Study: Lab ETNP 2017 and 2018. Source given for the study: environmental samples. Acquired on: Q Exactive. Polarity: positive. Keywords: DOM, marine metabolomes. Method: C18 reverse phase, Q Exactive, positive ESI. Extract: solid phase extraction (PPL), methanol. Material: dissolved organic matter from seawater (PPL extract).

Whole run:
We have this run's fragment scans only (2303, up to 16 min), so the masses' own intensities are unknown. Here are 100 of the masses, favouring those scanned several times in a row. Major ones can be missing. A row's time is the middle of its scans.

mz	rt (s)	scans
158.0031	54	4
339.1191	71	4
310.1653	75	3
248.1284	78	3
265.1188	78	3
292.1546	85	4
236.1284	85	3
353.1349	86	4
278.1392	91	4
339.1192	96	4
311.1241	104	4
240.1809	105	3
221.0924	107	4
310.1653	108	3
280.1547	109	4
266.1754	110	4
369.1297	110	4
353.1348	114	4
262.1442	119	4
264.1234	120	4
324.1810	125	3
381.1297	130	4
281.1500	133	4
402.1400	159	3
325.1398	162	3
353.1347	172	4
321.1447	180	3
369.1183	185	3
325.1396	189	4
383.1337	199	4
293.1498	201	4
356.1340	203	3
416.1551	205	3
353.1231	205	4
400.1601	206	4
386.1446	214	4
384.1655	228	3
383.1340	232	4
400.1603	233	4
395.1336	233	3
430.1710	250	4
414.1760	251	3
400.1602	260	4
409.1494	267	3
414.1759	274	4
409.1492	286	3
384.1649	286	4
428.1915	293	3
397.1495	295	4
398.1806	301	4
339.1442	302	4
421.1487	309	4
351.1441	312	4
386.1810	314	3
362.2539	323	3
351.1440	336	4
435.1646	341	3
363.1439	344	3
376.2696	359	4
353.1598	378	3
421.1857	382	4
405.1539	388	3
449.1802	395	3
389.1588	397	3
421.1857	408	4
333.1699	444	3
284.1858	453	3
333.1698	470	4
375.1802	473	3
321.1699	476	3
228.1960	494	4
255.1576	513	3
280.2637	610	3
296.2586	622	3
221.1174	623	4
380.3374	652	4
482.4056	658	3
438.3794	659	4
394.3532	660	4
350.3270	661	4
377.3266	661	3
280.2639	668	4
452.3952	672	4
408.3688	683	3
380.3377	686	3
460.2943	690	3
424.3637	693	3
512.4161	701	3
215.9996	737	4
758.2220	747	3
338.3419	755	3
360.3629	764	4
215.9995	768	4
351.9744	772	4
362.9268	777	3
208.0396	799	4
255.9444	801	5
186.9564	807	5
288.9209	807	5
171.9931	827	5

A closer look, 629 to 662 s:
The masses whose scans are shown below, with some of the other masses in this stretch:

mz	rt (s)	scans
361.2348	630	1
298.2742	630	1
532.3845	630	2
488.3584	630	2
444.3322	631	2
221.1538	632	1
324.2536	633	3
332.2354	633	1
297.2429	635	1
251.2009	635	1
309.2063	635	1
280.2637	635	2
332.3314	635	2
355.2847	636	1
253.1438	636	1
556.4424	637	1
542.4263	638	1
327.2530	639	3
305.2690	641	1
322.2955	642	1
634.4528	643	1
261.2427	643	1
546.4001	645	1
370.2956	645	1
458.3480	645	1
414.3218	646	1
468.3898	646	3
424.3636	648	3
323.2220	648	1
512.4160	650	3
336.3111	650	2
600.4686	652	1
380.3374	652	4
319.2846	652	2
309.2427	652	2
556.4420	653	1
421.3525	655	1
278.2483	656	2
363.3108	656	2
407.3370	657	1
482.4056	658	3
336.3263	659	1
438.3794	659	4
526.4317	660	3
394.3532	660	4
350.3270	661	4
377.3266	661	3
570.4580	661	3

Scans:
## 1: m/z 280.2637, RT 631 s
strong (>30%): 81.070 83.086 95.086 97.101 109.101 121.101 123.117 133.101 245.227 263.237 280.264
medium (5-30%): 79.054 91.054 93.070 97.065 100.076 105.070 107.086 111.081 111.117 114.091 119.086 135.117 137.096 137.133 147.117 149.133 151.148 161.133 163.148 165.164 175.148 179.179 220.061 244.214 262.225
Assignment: Composition C18H34NO+; not identified further.
Assigned peaks:
- 79.054 C6H7+
- 81.070 C6H9+
- 83.086 C6H11+
- 91.054 C7H7+
- 93.070 C7H9+
- 95.086 C7H11+
- 97.065 C6H9O+
- 97.101 C7H13+
- 100.076 C5H10NO+
- 105.070 C8H9+
- 107.086 C8H11+
- 109.101 C8H13+
- 111.081 C7H11O+
- 111.117 C8H15+
- 114.091 C6H12NO+
- 119.086 C9H11+
- 121.101 C9H13+
- 123.117 C9H15+
- 133.101 C10H13+
- 135.117 C10H15+
- 137.096 C9H13O+
- 137.133 C10H17+
- 147.117 C11H15+
- 149.133 C11H17+
- 151.148 C11H19+
- 163.148 C12H19+
- 165.164 C12H21+
- 179.179 C13H23+
- 245.227 C18H29+
- 263.237 C18H31O+
- 280.264 C18H34NO+ precursor

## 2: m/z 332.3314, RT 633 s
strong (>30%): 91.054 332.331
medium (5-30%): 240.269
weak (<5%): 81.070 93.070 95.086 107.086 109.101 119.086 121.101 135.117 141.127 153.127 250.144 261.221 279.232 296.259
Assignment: Benzyl-dimethyl-tetradecylammonium, CCCCCCCCCCCCCC[N+](C)(C)Cc1ccccc1 or a close isomer (C23H42N, [M]+). Likely class: Benzene and substituted derivatives.
Assigned peaks:
- 81.070 C6H9+
- 91.054 C7H7+
- 119.086 C9H11+
- 240.269 C16H34N+
- 332.331 C23H42N+ precursor

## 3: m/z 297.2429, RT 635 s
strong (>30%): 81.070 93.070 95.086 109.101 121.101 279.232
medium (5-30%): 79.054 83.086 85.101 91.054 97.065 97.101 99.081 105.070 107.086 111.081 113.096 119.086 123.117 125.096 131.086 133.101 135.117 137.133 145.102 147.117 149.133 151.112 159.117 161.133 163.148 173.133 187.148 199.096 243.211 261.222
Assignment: Composition C18H33O3+; not identified further.
Assigned peaks:
- 79.054 C6H7+
- 81.070 C6H9+
- 83.086 C6H11+
- 85.101 C6H13+
- 91.054 C7H7+
- 93.070 C7H9+
- 95.086 C7H11+
- 97.065 C6H9O+
- 97.101 C7H13+
- 99.081 C6H11O+
- 105.070 C8H9+
- 107.086 C8H11+
- 109.101 C8H13+
- 111.081 C7H11O+
- 113.096 C7H13O+
- 119.086 C9H11+
- 121.101 C9H13+
- 123.117 C9H15+
- 125.096 C8H13O+
- 131.086 C10H11+
- 133.101 C10H13+
- 135.117 C10H15+
- 137.133 C10H17+
- 145.102 C11H13+
- 147.117 C11H15+
- 149.133 C11H17+
- 151.112 C10H15O+
- 159.117 C12H15+
- 161.133 C12H17+
- 163.148 C12H19+
- 243.211 C18H27+
- 261.222 C18H29O+
- 279.232 C18H31O2+

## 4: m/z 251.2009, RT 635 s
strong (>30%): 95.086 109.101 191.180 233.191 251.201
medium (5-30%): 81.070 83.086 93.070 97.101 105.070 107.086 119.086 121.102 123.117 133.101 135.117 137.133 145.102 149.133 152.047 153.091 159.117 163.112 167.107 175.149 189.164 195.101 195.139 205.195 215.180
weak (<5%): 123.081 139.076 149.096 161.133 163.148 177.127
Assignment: C16H27O2+; most likely C16H26O2 as [M+H]+. No structure assigned.
Possible structures for C16H26O2 [M+H]+ (probability):
- 0.23 Sclareolide, CC1(C)CCCC2(C)C1CCC1(C)OC(=O)CC12
- 0.77 other
Assigned peaks:
- 81.070 C6H9+
- 83.086 C6H11+
- 93.070 C7H9+
- 95.086 C7H11+
- 97.101 C7H13+
- 105.070 C8H9+
- 107.086 C8H11+
- 109.101 C8H13+
- 119.086 C9H11+
- 121.102 C9H13+
- 123.081 C8H11O+
- 123.117 C9H15+
- 133.101 C10H13+
- 135.117 C10H15+
- 137.133 C10H17+
- 139.076 C8H11O2+
- 149.096 C10H13O+
- 149.133 C11H17+
- 153.091 C9H13O2+
- 161.133 C12H17+
- 163.112 C11H15O+
- 163.148 C12H19+
- 167.107 C10H15O2+
- 175.149 C13H19+
- 177.127 C12H17O+
- 189.164 C14H21+
- 191.180 C14H23+
- 195.139 C12H19O2+
- 205.195 C15H25+
- 215.180 C16H23+
- 233.191 C16H25O+
- 251.201 C16H27O2+ precursor

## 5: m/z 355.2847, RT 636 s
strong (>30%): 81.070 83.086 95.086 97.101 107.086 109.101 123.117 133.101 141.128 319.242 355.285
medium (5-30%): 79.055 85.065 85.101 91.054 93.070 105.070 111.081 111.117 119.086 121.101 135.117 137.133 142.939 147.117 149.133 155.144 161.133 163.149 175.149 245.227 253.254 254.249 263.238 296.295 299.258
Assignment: Composition C21H39O4+; not identified further.
Assigned peaks:
- 79.055 C6H7+
- 81.070 C6H9+
- 83.086 C6H11+
- 85.065 C5H9O+
- 85.101 C6H13+
- 91.054 C7H7+
- 93.070 C7H9+
- 95.086 C7H11+
- 97.101 C7H13+
- 105.070 C8H9+
- 107.086 C8H11+
- 109.101 C8H13+
- 111.081 C7H11O+
- 111.117 C8H15+
- 119.086 C9H11+
- 121.101 C9H13+
- 123.117 C9H15+
- 133.101 C10H13+
- 135.117 C10H15+
- 137.133 C10H17+
- 141.128 C9H17O+
- 147.117 C11H15+
- 149.133 C11H17+
- 155.144 C10H19O+
- 161.133 C12H17+
- 163.149 C12H19+
- 175.149 C13H19+
- 245.227 C18H29+
- 253.254 C17H33O+
- 263.238 C18H31O+
- 299.258 C18H35O3+
- 355.285 C21H39O4+ precursor

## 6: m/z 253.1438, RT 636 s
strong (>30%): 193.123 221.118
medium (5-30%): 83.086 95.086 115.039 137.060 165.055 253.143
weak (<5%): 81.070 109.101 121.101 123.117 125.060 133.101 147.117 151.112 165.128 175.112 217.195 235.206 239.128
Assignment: C14H21O4+; most likely C14H20O4 as [M+H]+. No structure assigned.
Possible structures for C14H20O4 [M+H]+ (probability):
- 0.09 COC(=O)CCC(=O)C1=C(C)C(=O)CCC1(C)C (in silico)
- 0.07 COC(=O)C1(C)CC2C(=O)CC1(C)C(=O)C2(C)C
- 0.84 other
Assigned peaks:
- 81.070 C6H9+
- 83.086 C6H11+
- 95.086 C7H11+
- 109.101 C8H13+
- 115.039 C5H7O3+
- 137.060 C8H9O2+
- 165.055 C9H9O3+
- 193.123 C12H17O2+
- 221.118 C13H17O3+
- 253.143 C14H21O4+ precursor

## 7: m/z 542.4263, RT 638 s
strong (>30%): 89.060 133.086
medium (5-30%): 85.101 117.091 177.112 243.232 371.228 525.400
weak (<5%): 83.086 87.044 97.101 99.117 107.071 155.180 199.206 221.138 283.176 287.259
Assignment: Level 3: related to the [M+NH4]+ ion of Polidocanol, CCCCCCCCCCCCOCCOCCOCCOCCOCCOCCOCCOCCOCCO, with -C3H6O (-58.0419 Da). So [M+NH4]+ of C27H56O9. The formula is firmer than the structure.
Assigned peaks:
- 83.086 C6H11+
- 85.101 C6H13+
- 87.044 C4H7O2+
- 89.060 C4H9O2+
- 97.101 C7H13+
- 99.117 C7H15+
- 107.071 C4H11O3+
- 117.091 C6H13O2+
- 133.086 C6H13O3+
- 155.180 C11H23+
- 177.112 C8H17O4+
- 199.206 C13H27O+
- 221.138 C10H21O5+
- 243.232 C15H31O2+
- 283.176 C12H27O7+
- 371.228 C16H35O9+
- 525.400 C27H57O9+

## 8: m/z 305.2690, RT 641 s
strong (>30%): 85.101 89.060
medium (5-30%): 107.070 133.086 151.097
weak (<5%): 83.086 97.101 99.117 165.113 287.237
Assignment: Composition C17H37O4+; not identified further.
Assigned peaks:
- 85.101 C6H13+
- 107.070 C4H11O3+
- 151.097 C6H15O4+
- 165.113 C7H17O4+

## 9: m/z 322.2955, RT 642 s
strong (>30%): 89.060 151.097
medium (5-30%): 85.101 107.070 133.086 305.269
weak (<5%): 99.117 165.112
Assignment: Tentatively 2-[2-(2-undecoxyethoxy)ethoxy]ethanol, CCCCCCCCCCCOCCOCCOCCO or a related isomer (C17H36O4, [M+NH4]+).
Assigned peaks:
- 85.101 C6H13+
- 107.070 C4H11O3+
- 151.097 C6H15O4+
- 305.269 C17H37O4+

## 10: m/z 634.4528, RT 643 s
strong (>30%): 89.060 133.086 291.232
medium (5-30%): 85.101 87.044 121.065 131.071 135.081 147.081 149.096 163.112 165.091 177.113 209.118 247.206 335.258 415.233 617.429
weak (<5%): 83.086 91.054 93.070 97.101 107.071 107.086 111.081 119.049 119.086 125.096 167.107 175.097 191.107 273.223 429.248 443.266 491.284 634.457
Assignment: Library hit: Nonoxynol-9; C33H60O10; [M+NH4]+; CCCCCCCCCc1ccc(OCCOCCOCCOCCOCCOCCOCCOCCOCCO)cc1. Belongs to Phenol ethers.
Assigned peaks:
- 85.101 C6H13+ from *CCCCCC
- 87.044 C4H7O2+
- 89.060 C4H9O2+ from *CCOCCO
- 91.054 C7H7+ benzyl/tropylium
- 93.070 C7H9+
- 107.071 C4H11O3+ from *OCCOCCO
- 119.049 C8H7O+
- 119.086 C9H11+
- 121.065 C8H9O+
- 131.071 C6H11O3+
- 133.086 C6H13O3+ from *CCOCCOCCO
- 135.081 C9H11O+
- 147.081 C10H11O+
- 149.096 C10H13O+
- 163.112 C11H15O+
- 165.091 C10H13O2+
- 175.097 C8H15O4+
- 177.113 C8H17O4+ from *CCOCCOCCOCCO
- 191.107 C12H15O2+
- 209.118 C12H17O3+
- 247.206 C17H27O+ from *CCOc1ccc(CCCCCCCCC)cc1
- 291.232 C19H31O2+ from *CCOCCOc1ccc(CCCCCCCCC)cc1
- 335.258 C21H35O3+ from *CCOCCOCCOc1ccc(CCCCCCCCC)cc1
- 634.457 C33H64NO10+ precursor

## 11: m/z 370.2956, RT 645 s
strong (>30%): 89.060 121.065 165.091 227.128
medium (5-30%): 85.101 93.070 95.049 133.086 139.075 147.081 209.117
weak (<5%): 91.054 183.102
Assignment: C21H40NO4+; most likely C21H36O4 as [M+NH4]+. No structure assigned. Likely class: Phenol ethers.
Possible structures for C21H36O4 [M+NH4]+ (probability):
- 0.29 CCCCCCC(C)(C)c1ccc(OCCOCCOCCO)cc1
- 0.71 other
Assigned peaks:
- 85.101 C6H13+
- 93.070 C7H9+
- 95.049 C6H7O+
- 121.065 C8H9O+
- 139.075 C8H11O2+
- 147.081 C10H11O+
- 165.091 C10H13O2+
- 227.128 C12H19O4+

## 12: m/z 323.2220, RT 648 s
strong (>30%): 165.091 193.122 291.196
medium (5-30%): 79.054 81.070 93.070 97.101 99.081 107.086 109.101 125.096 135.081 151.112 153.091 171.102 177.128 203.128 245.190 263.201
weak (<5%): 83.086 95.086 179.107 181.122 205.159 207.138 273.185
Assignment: C19H31O4+; most likely C19H30O4 as [M+H]+. No structure assigned.
Assigned peaks:
- 79.054 C6H7+
- 81.070 C6H9+
- 93.070 C7H9+
- 97.101 C7H13+
- 99.081 C6H11O+
- 107.086 C8H11+
- 109.101 C8H13+
- 125.096 C8H13O+
- 135.081 C9H11O+
- 151.112 C10H15O+
- 153.091 C9H13O2+
- 165.091 C10H13O2+
- 171.102 C9H15O3+
- 177.128 C12H17O+
- 193.122 C12H17O2+
- 203.128 C10H19O4+
- 207.138 C13H19O2+
- 245.190 C17H25O+
- 263.201 C17H27O2+
- 273.185 C18H25O2+
- 291.196 C18H27O3+

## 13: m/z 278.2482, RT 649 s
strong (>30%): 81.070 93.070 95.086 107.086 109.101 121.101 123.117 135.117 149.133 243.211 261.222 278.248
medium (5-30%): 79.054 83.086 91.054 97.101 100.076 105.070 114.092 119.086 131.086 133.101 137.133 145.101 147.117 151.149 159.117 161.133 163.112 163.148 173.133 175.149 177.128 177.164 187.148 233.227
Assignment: Composition C18H32NO+; not identified further.
Assigned peaks:
- 79.054 C6H7+
- 81.070 C6H9+
- 83.086 C6H11+
- 91.054 C7H7+
- 93.070 C7H9+
- 95.086 C7H11+
- 97.101 C7H13+
- 100.076 C5H10NO+
- 105.070 C8H9+
- 107.086 C8H11+
- 109.101 C8H13+
- 114.092 C6H12NO+
- 119.086 C9H11+
- 121.101 C9H13+
- 123.117 C9H15+
- 131.086 C10H11+
- 133.101 C10H13+
- 135.117 C10H15+
- 137.133 C10H17+
- 145.101 C11H13+
- 147.117 C11H15+
- 149.133 C11H17+
- 151.149 C11H19+
- 161.133 C12H17+
- 163.112 C11H15O+
- 163.148 C12H19+
- 175.149 C13H19+
- 177.128 C12H17O+
- 177.164 C13H21+
- 233.227 C17H29+
- 243.211 C18H27+
- 261.222 C18H29O+
- 278.248 C18H32NO+ precursor

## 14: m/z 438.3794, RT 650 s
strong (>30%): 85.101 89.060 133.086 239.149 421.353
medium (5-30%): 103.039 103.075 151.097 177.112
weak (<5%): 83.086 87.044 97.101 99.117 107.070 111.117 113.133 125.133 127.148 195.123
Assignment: C23H52NO6+; most likely C23H48O6 as [M+NH4]+. No structure assigned.
Assigned peaks:
- 85.101 C6H13+
- 99.117 C7H15+
- 103.039 C4H7O3+
- 103.075 C5H11O2+
- 151.097 C6H15O4+
- 195.123 C8H19O5+
- 239.149 C10H23O6+
- 421.353 C23H49O6+

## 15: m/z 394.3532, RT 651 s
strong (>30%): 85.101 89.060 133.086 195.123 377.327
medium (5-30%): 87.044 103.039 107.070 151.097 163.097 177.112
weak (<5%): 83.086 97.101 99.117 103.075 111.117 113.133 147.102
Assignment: C21H48NO5+; most likely C21H44O5 as [M+NH4]+. No structure assigned.
Possible structures for C21H44O5 [M+NH4]+ (probability):
- 0.39 2-[2-[2-(2-tridecoxyethoxy)ethoxy]ethoxy]ethanol, CCCCCCCCCCCCCOCCOCCOCCOCCO
- 0.11 2-[2-[2-[2-(11-methyldodecoxy)ethoxy]ethoxy]ethoxy]ethanol, CC(C)CCCCCCCCCCOCCOCCOCCOCCO
- 0.03 CCCCCCCCCC(C)CCOCCOCCOCCOCCO (in silico)
- 0.47 other
Assigned peaks:
- 85.101 C6H13+
- 87.044 C4H7O2+
- 99.117 C7H15+
- 103.039 C4H7O3+
- 107.070 C4H11O3+
- 151.097 C6H15O4+
- 163.097 C7H15O4+
- 195.123 C8H19O5+
- 377.327 C21H45O5+

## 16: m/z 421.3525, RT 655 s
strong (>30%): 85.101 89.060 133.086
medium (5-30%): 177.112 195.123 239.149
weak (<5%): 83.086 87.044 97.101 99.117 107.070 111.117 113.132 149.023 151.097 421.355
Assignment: Elutes with scan 14, and together they fit one molecule, C23H48O6, as [M+NH4]+ there and [M+H]+ here. The ion is then C23H49O6+.
Assigned peaks:
- 83.086 C6H11+
- 85.101 C6H13+
- 87.044 C4H7O2+
- 97.101 C7H13+
- 99.117 C7H15+
- 111.117 C8H15+
- 113.132 C8H17+
- 151.097 C6H15O4+
- 195.123 C8H19O5+
- 239.149 C10H23O6+
- 421.355 C23H49O6+ precursor

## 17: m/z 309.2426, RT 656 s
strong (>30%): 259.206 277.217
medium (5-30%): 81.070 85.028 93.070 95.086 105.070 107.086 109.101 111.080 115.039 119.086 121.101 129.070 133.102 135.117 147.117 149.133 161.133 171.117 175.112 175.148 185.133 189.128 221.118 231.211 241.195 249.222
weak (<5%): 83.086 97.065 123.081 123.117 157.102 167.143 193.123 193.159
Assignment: Composition C19H33O3+; not identified further.
Assigned peaks:
- 81.070 C6H9+
- 85.028 C4H5O2+
- 93.070 C7H9+
- 95.086 C7H11+
- 97.065 C6H9O+
- 105.070 C8H9+
- 107.086 C8H11+
- 109.101 C8H13+
- 111.080 C7H11O+
- 115.039 C5H7O3+
- 119.086 C9H11+
- 121.101 C9H13+
- 123.081 C8H11O+
- 123.117 C9H15+
- 129.070 C10H9+
- 133.102 C10H13+
- 135.117 C10H15+
- 147.117 C11H15+
- 149.133 C11H17+
- 157.102 C12H13+
- 161.133 C12H17+
- 167.143 C11H19O+
- 175.148 C13H19+
- 193.123 C12H17O2+
- 193.159 C13H21O+
- 231.211 C17H27+
- 241.195 C18H25+
- 249.222 C17H29O+
- 259.206 C18H27O+
- 277.217 C18H29O2+

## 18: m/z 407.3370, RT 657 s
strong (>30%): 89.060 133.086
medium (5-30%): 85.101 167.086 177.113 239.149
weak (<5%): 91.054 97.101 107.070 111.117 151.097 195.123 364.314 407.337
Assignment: Level 3: C22H46O6 | [M+H]+ | Laureth-5 or isomer | O(CCOCCOCCO)CCOCCOCCCCCCCCCCCC Branching and double-bond position are not determined by this spectrum.
Assigned peaks:
- 85.101 C6H13+
- 97.101 C7H13+
- 111.117 C8H15+
- 151.097 C6H15O4+
- 195.123 C8H19O5+
- 239.149 C10H23O6+
- 407.337 C22H47O6+ precursor

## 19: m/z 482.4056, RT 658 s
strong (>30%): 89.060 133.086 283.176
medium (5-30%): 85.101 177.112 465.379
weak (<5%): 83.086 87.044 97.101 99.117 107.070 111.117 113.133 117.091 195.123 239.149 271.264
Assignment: C25H56NO7+; most likely C25H52O7 as [M+NH4]+. No structure assigned. Likely class: Organooxygen compounds.
Assigned peaks:
- 85.101 C6H13+
- 195.123 C8H19O5+
- 239.149 C10H23O6+
- 283.176 C12H27O7+
- 465.379 C25H53O7+

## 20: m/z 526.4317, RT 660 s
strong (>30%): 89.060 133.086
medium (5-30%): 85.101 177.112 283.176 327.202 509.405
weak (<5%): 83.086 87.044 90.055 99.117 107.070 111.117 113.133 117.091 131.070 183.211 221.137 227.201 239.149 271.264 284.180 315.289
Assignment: C27H60NO8+; most likely C27H56O8 as [M+NH4]+. No structure assigned.
Possible structures for C27H56O8 [M+NH4]+ (probability):
- 0.19 CCCCCCCCCCCCCOCCOCCOCCOCCOCCOCCOCCO
- 0.10 CCCCCCCCCCCC(C)OCCOCCOCCOCCOCCOCCOCCO (in silico)
- 0.71 other
Assigned peaks:
- 85.101 C6H13+
- 111.117 C8H15+
- 117.091 C6H13O2+
- 239.149 C10H23O6+
- 283.176 C12H27O7+
- 327.202 C14H31O8+
- 509.405 C27H57O8+

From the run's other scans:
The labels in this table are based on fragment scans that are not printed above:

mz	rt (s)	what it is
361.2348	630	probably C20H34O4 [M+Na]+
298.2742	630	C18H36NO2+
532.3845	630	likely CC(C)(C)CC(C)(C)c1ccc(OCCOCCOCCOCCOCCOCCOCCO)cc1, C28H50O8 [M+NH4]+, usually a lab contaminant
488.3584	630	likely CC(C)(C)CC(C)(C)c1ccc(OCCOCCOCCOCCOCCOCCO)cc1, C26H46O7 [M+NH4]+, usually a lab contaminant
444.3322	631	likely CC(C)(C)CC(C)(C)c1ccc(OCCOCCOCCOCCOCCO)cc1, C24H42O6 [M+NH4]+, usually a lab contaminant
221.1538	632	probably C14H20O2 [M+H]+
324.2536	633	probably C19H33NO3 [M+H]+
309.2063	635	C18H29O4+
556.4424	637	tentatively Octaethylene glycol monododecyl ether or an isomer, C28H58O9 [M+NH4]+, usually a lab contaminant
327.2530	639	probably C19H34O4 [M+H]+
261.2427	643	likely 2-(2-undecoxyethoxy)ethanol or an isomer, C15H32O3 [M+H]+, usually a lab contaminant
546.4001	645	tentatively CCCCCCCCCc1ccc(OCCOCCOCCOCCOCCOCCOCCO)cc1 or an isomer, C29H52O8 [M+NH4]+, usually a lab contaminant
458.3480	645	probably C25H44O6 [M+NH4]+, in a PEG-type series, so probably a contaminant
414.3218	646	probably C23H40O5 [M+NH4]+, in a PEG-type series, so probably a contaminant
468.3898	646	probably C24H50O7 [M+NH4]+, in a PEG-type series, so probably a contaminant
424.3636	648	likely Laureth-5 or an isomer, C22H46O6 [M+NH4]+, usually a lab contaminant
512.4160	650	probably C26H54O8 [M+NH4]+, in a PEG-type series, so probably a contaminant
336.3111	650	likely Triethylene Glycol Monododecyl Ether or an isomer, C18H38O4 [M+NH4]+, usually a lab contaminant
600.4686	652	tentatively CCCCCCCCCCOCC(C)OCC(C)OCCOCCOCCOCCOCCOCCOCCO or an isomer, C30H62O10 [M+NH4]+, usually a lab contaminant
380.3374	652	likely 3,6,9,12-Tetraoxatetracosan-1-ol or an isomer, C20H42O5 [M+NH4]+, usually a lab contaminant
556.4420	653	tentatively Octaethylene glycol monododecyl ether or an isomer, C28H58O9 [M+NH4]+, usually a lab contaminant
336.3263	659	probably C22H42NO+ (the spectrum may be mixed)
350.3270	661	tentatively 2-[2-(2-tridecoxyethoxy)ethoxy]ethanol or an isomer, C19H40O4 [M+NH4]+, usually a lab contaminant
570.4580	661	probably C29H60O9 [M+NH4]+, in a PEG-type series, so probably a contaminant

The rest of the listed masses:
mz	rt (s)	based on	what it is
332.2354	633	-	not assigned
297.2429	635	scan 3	C18H33O3+
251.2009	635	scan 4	probably C16H26O2 [M+H]+
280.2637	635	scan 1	C18H34NO+
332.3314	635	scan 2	Benzyl-dimethyl-tetradecylammonium or an isomer, C23H42N [M]+, usually a lab contaminant
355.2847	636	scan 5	C21H39O4+
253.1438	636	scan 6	probably C14H20O4 [M+H]+
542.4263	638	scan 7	probably C27H56O9 [M+NH4]+
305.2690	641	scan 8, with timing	probably [M+H]+ of the molecule that gives 322.2955 (tentatively 2-[2-(2-undecoxyethoxy)ethoxy]ethanol or an isomer), usually a lab contaminant
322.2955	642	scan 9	tentatively 2-[2-(2-undecoxyethoxy)ethoxy]ethanol or an isomer, C17H36O4 [M+NH4]+, usually a lab contaminant
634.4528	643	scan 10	putatively Nonoxynol-9, C33H60O10 [M+NH4]+, usually a lab contaminant
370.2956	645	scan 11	probably C21H36O4 [M+NH4]+, in a PEG-type series, so probably a contaminant
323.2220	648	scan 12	probably C19H30O4 [M+H]+
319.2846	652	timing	probably [M+H]+ of the molecule that gives 336.3111 (likely Triethylene Glycol Monododecyl Ether or an isomer), usually a lab contaminant
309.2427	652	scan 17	C19H33O3+
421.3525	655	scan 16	probably C23H48O6 [M+H]+
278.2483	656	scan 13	C18H32NO+
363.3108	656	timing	probably [M+H]+ of the molecule that gives 380.3374 (likely 3,6,9,12-Tetraoxatetracosan-1-ol or an isomer), usually a lab contaminant
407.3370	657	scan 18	tentatively Laureth-5 or an isomer, C22H46O6 [M+H]+, usually a lab contaminant
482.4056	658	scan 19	probably C25H52O7 [M+NH4]+, in a PEG-type series, so probably a contaminant
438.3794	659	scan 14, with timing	probably [M+NH4]+ of the molecule that gives 421.3525 (C23H48O6)
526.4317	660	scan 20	probably C27H56O8 [M+NH4]+, in a PEG-type series, so probably a contaminant
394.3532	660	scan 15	probably C21H44O5 [M+NH4]+, in a PEG-type series, so probably a contaminant
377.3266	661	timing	probably [M+H]+ of the molecule that gives 394.3532 (C21H44O5), in a PEG-type series, so probably a contaminant

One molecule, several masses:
- At 642 s, 2 masses probably come from one molecule, tentatively 2-[2-(2-undecoxyethoxy)ethoxy]ethanol or an isomer (C17H36O4), usually a lab contaminant: 322.2955 [M+NH4]+ and 305.2690 [M+H]+.
- At 650 s, 2 masses probably come from one molecule, likely Triethylene Glycol Monododecyl Ether or an isomer (C18H38O4), usually a lab contaminant: 336.3111 [M+NH4]+ and 319.2846 [M+H]+.
- At 652 s, 2 masses probably come from one molecule, likely 3,6,9,12-Tetraoxatetracosan-1-ol or an isomer (C20H42O5), usually a lab contaminant: 380.3374 [M+NH4]+ and 363.3108 [M+H]+.
- At 655 s, 2 masses probably come from one molecule, C23H48O6: 421.3525 [M+H]+ and 438.3794 [M+NH4]+.
- At 660 s, 2 masses probably come from one molecule, C21H44O5, in a PEG-type series, so probably a contaminant: 394.3532 [M+NH4]+ and 377.3266 [M+H]+.